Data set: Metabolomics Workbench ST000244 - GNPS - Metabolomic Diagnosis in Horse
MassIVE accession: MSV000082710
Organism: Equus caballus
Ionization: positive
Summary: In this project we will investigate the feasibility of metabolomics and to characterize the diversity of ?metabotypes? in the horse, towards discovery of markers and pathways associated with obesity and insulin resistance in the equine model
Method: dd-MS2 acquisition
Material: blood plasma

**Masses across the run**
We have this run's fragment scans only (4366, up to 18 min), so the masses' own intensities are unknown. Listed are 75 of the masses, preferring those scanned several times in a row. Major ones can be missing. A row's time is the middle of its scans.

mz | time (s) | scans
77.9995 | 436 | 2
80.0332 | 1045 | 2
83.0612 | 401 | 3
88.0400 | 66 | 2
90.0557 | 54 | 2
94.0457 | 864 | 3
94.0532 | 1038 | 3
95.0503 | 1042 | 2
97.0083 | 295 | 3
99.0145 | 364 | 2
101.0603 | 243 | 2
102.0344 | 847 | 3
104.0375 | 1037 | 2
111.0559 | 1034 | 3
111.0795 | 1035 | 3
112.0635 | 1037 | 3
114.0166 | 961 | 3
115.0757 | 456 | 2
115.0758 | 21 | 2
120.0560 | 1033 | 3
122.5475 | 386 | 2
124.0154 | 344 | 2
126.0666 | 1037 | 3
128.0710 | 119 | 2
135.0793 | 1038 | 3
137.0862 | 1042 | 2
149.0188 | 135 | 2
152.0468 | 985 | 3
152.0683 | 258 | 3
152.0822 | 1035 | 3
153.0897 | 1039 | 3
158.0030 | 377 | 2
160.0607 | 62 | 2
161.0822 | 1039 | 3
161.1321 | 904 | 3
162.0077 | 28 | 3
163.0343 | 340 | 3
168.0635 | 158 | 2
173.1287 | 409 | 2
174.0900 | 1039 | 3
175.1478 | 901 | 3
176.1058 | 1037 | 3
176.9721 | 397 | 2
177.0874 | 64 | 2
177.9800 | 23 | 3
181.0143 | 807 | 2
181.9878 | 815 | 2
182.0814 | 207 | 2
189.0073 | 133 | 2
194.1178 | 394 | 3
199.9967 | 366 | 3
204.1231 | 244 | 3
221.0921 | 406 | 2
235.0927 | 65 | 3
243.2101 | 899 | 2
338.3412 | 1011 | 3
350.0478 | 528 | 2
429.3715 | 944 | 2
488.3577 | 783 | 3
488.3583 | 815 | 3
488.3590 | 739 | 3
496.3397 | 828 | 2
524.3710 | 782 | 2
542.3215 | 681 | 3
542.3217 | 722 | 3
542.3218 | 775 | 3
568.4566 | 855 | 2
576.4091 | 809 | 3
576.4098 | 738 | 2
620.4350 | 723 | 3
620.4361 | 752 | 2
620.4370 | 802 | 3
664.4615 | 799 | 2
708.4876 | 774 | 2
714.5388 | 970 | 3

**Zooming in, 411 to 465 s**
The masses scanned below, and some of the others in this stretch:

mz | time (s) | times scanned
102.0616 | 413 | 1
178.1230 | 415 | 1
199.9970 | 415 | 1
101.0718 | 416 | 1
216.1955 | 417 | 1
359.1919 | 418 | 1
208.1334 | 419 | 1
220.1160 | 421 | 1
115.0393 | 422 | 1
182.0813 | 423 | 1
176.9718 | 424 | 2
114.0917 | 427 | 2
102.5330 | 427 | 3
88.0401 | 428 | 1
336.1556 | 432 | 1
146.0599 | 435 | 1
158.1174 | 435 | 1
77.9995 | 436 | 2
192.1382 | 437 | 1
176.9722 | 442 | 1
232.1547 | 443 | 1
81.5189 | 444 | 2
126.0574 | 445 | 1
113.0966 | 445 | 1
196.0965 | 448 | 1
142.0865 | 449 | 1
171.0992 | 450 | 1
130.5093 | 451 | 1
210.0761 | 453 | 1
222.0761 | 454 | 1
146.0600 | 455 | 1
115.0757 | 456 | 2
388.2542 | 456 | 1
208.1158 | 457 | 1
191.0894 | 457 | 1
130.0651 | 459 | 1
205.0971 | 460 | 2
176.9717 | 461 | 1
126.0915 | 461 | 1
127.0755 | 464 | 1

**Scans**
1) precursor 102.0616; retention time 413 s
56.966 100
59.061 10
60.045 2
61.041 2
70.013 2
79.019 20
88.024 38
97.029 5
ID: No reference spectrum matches. Formula: undetermined.

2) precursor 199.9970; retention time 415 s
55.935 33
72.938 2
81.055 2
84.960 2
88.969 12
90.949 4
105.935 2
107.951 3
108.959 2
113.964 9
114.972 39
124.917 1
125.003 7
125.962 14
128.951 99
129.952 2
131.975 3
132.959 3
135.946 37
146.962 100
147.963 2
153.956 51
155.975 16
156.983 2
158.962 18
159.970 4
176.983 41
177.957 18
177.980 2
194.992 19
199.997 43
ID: Reads as inorganic or metal-containing ion.

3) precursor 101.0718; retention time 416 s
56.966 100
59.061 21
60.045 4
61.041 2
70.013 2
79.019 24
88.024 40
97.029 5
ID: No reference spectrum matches. Formula: undetermined. Mass differences fit C2H2O to 59.061. Fragments with one fitting formula: 59.061 C2H7N2+.

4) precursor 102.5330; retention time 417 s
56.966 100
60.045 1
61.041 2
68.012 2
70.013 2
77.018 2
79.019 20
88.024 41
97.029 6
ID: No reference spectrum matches. Formula: undetermined.

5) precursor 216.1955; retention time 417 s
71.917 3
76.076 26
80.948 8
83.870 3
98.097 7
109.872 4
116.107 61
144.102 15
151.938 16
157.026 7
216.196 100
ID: Likely formula C12H25NO2 ([M+H]+, ion C12H26NO2+).
Fragment ions: 76.076: C3H10NO+; 98.097: C6H12N+; 116.107: C6H14NO+; 144.102: C7H14NO2+ loss of C5H12; 216.196: C12H26NO2+ (precursor)
Ranked candidates for C12H25NO2 [M+H]+: 1-(2-hydroxypropyl)-2,2,6,6-tetramethylpiperidin-4-ol, CC(O)CN1C(C)(C)CC(O)CC1(C)C, p=46%; 1-(2-methoxyethyl)-2,2,6,6-tetramethylpiperidin-4-ol, COCCN1C(C)(C)CC(O)CC1(C)C, p=4%; 1-(3-hydroxypropyl)-2,2,6,6-tetramethylpiperidin-4-ol, CC1(C)CC(O)CC(C)(C)N1CCCO (in silico), p=4%; 2,2,6,6-tetramethyl-1-propan-2-yloxypiperidin-4-ol, CC(C)ON1C(C)(C)CC(O)CC1(C)C, p=3%; not listed, p=43%

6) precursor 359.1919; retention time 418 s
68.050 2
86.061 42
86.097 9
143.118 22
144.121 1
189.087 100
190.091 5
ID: Likely formula C15H26N4O6 ([M+H]+, ion C15H27N4O6+). Likely class: Carboxylic acids and derivatives.
Fragment ions: 86.061: C4H8NO+; 86.097: C5H12N+; 143.118: C7H15N2O+; 189.087: C7H13N2O4+
Ranked candidates for C15H26N4O6 [M+H]+: CC(C)CC(NC(=O)CN)C(=O)N1CC(O)CC1C(=O)NCC(=O)O (in silico), p=10%; CCC(C)C(NC(=O)CN)C(=O)N1CC(O)CC1C(=O)NCC(=O)O (in silico), p=4%; not listed, p=86%

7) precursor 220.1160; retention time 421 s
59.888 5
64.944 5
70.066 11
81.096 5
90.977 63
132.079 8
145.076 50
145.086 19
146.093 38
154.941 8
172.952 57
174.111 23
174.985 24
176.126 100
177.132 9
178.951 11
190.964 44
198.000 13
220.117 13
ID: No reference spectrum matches. Formula: undetermined. Mass differences fit CO2 to 176.126, CH2O2 to 174.111. Fragments with one fitting formula: 70.066 C4H8N+.

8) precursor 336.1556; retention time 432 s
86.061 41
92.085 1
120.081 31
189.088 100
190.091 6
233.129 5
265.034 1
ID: Likely formula C16H21N3O5 ([M+H]+, ion C16H22N3O5+). Likely class: Carboxylic acids and derivatives.
Fragment ions: 86.061: C4H8NO+; 120.081: C8H10N+; 189.088: C7H13N2O4+; 233.129: C13H17N2O2+
Ranked candidates for C16H21N3O5 [M+H]+: NC(Cc1ccccc1)C(=O)N1CC(O)CC1C(=O)NCC(=O)O (in silico), p=22%; not listed, p=78%

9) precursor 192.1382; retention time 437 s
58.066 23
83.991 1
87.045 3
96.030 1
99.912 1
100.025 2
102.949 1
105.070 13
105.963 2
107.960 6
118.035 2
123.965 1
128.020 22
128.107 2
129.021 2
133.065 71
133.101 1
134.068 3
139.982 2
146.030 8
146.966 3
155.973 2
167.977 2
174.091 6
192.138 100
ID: The ion is C12H18NO+.
Fragment ions: 58.066: C3H8N+; 105.070: C8H9+ loss of C4H9NO; 133.065: C9H9O+ loss of C3H9N; 192.138: C12H18NO+ (precursor)

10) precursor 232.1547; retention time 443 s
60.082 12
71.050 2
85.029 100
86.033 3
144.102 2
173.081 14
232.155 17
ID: CAR 4:0, C11H21NO4, [M+H]+ (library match). The spectrum gives chain length, not branching or attachment site. Compound class: acylcarnitine.
Fragment ions: 60.082: C3H10N+; 71.050: C4H7O+; 85.029: C4H5O2+; 144.102: C7H14NO2+ loss of C4H8O2; 173.081: C8H13O4+ loss of C3H9N; 232.155: C11H22NO4+ (precursor)

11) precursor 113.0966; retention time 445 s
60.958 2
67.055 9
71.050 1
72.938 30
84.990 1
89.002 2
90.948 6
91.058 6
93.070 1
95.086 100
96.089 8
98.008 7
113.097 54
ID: Likely formula C7H12O ([M+H]+, ion C7H13O+). Likely class: Organooxygen compounds.
Fragment ions: 67.055: C5H7+ loss of C2H6O; 95.086: C7H11+ loss of H2O; 113.097: C7H13O+ (precursor)
Ranked candidates for C7H12O [M+H]+: 2-methylcyclohexanone, CC1CCCCC1=O, p=37%; 4-Heptenal, CCC=CCCC=O, p=8%; not listed, p=55%

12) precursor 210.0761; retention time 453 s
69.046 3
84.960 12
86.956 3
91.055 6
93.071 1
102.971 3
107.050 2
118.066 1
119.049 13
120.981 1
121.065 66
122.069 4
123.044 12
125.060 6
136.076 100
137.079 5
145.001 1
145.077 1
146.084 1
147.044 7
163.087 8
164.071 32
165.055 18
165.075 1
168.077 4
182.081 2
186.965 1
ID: [M+H]+ of C10H11NO4; best candidate, uncertain: N-Formyl-tyrosine, O=CNC(Cc1ccc(O)cc1)C(=O)O. Likely class: Carboxylic acids and derivatives.
Fragment ions: 91.055: C7H7+; 119.049: C8H7O+ loss of C2H5NO3; 121.065: C8H9O+ loss of C2H3NO3; 123.044: C7H7O2+ loss of C3H5NO2; 125.060: C7H9O2+ loss of C3H3NO2; 136.076: C8H10NO+ loss of C2H2O3; 147.044: C9H7O2+ loss of CH5NO2; 164.071: C9H10NO2+ loss of CH2O2; 165.055: C9H9O3+ loss of CH3NO
Ranked candidates for C10H11NO4 [M+H]+: N-Formyl-tyrosine, O=CNC(Cc1ccc(O)cc1)C(=O)O, p=66%; [5-(2-formamidoethyl)-2-hydroxyphenyl] formate, O=CNCCc1ccc(O)c(OC=O)c1, p=4%; not listed, p=30%

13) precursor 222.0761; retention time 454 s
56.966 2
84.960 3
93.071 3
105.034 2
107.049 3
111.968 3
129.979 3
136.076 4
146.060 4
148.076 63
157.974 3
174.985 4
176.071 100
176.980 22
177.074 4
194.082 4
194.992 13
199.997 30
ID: Likely formula C11H11NO4 ([M+H]+, ion C11H12NO4+).
Fragment ions: 148.076: C9H10NO+ loss of C2H2O3; 176.071: C10H10NO2+ loss of CH2O2; 194.082: C10H12NO3+ loss of CO

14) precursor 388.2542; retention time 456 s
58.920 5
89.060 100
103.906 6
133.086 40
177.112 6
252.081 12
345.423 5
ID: [M+NH4]+ of C16H34O9, probably Octaethylene glycol, OCCOCCOCCOCCOCCOCCOCCOCCO. Likely class: Organooxygen compounds.
Fragment ions: 89.060: C4H9O2+ from *CCOCCO; 133.086: C6H13O3+ from *CCOCCOCCO; 177.112: C8H17O4+ from *CCOCCOCCOCCO
Ranked candidates for C16H34O9 [M+NH4]+: Octaethylene glycol, OCCOCCOCCOCCOCCOCCOCCOCCO, p=90%; not listed, p=10%

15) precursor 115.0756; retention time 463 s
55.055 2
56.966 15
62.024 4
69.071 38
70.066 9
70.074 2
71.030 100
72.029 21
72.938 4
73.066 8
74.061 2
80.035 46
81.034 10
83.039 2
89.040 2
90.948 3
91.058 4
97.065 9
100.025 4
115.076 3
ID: Likely formula C6H10O2 ([M+H]+, ion C6H11O2+). Some main peaks are unassigned, so the spectrum may be mixed.

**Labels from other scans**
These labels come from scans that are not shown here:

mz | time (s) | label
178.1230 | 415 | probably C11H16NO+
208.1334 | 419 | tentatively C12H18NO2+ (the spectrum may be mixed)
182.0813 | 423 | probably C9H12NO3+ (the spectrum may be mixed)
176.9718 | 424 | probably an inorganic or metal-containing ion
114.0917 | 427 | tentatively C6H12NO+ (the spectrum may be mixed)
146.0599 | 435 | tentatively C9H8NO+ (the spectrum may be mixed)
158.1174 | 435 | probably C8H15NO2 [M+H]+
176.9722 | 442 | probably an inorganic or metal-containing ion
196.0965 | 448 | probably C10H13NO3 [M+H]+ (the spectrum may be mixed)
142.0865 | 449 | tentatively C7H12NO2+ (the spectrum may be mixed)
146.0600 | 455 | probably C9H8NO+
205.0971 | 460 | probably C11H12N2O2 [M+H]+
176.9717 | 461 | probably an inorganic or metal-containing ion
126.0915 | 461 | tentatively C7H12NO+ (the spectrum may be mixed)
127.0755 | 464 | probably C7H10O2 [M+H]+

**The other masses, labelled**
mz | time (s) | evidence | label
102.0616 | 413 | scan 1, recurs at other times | unlabelled (perhaps background, or a peak's tail)
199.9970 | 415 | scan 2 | probably an inorganic or metal-containing ion
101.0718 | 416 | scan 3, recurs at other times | unlabelled (perhaps background, or a peak's tail)
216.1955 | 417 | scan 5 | probably C12H25NO2 [M+H]+
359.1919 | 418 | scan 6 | probably C15H26N4O6 [M+H]+
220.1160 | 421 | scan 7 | unlabelled
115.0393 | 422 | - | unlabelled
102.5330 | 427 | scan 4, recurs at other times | unlabelled (perhaps background, or a peak's tail)
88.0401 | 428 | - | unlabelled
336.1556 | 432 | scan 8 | probably C16H21N3O5 [M+H]+
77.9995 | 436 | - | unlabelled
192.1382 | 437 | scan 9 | C12H18NO+
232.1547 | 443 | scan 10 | putatively CAR 4:0, C11H21NO4 [M+H]+
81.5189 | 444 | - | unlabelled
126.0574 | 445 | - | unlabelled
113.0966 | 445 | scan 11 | probably C7H12O [M+H]+
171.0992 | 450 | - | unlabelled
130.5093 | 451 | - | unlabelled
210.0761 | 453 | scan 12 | tentatively N-Formyl-tyrosine, C10H11NO4 [M+H]+
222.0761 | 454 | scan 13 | probably C11H11NO4 [M+H]+
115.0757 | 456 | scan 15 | probably C6H10O2 [M+H]+ (the spectrum may be mixed)
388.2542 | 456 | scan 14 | likely Octaethylene glycol, C16H34O9 [M+NH4]+, usually a lab contaminant
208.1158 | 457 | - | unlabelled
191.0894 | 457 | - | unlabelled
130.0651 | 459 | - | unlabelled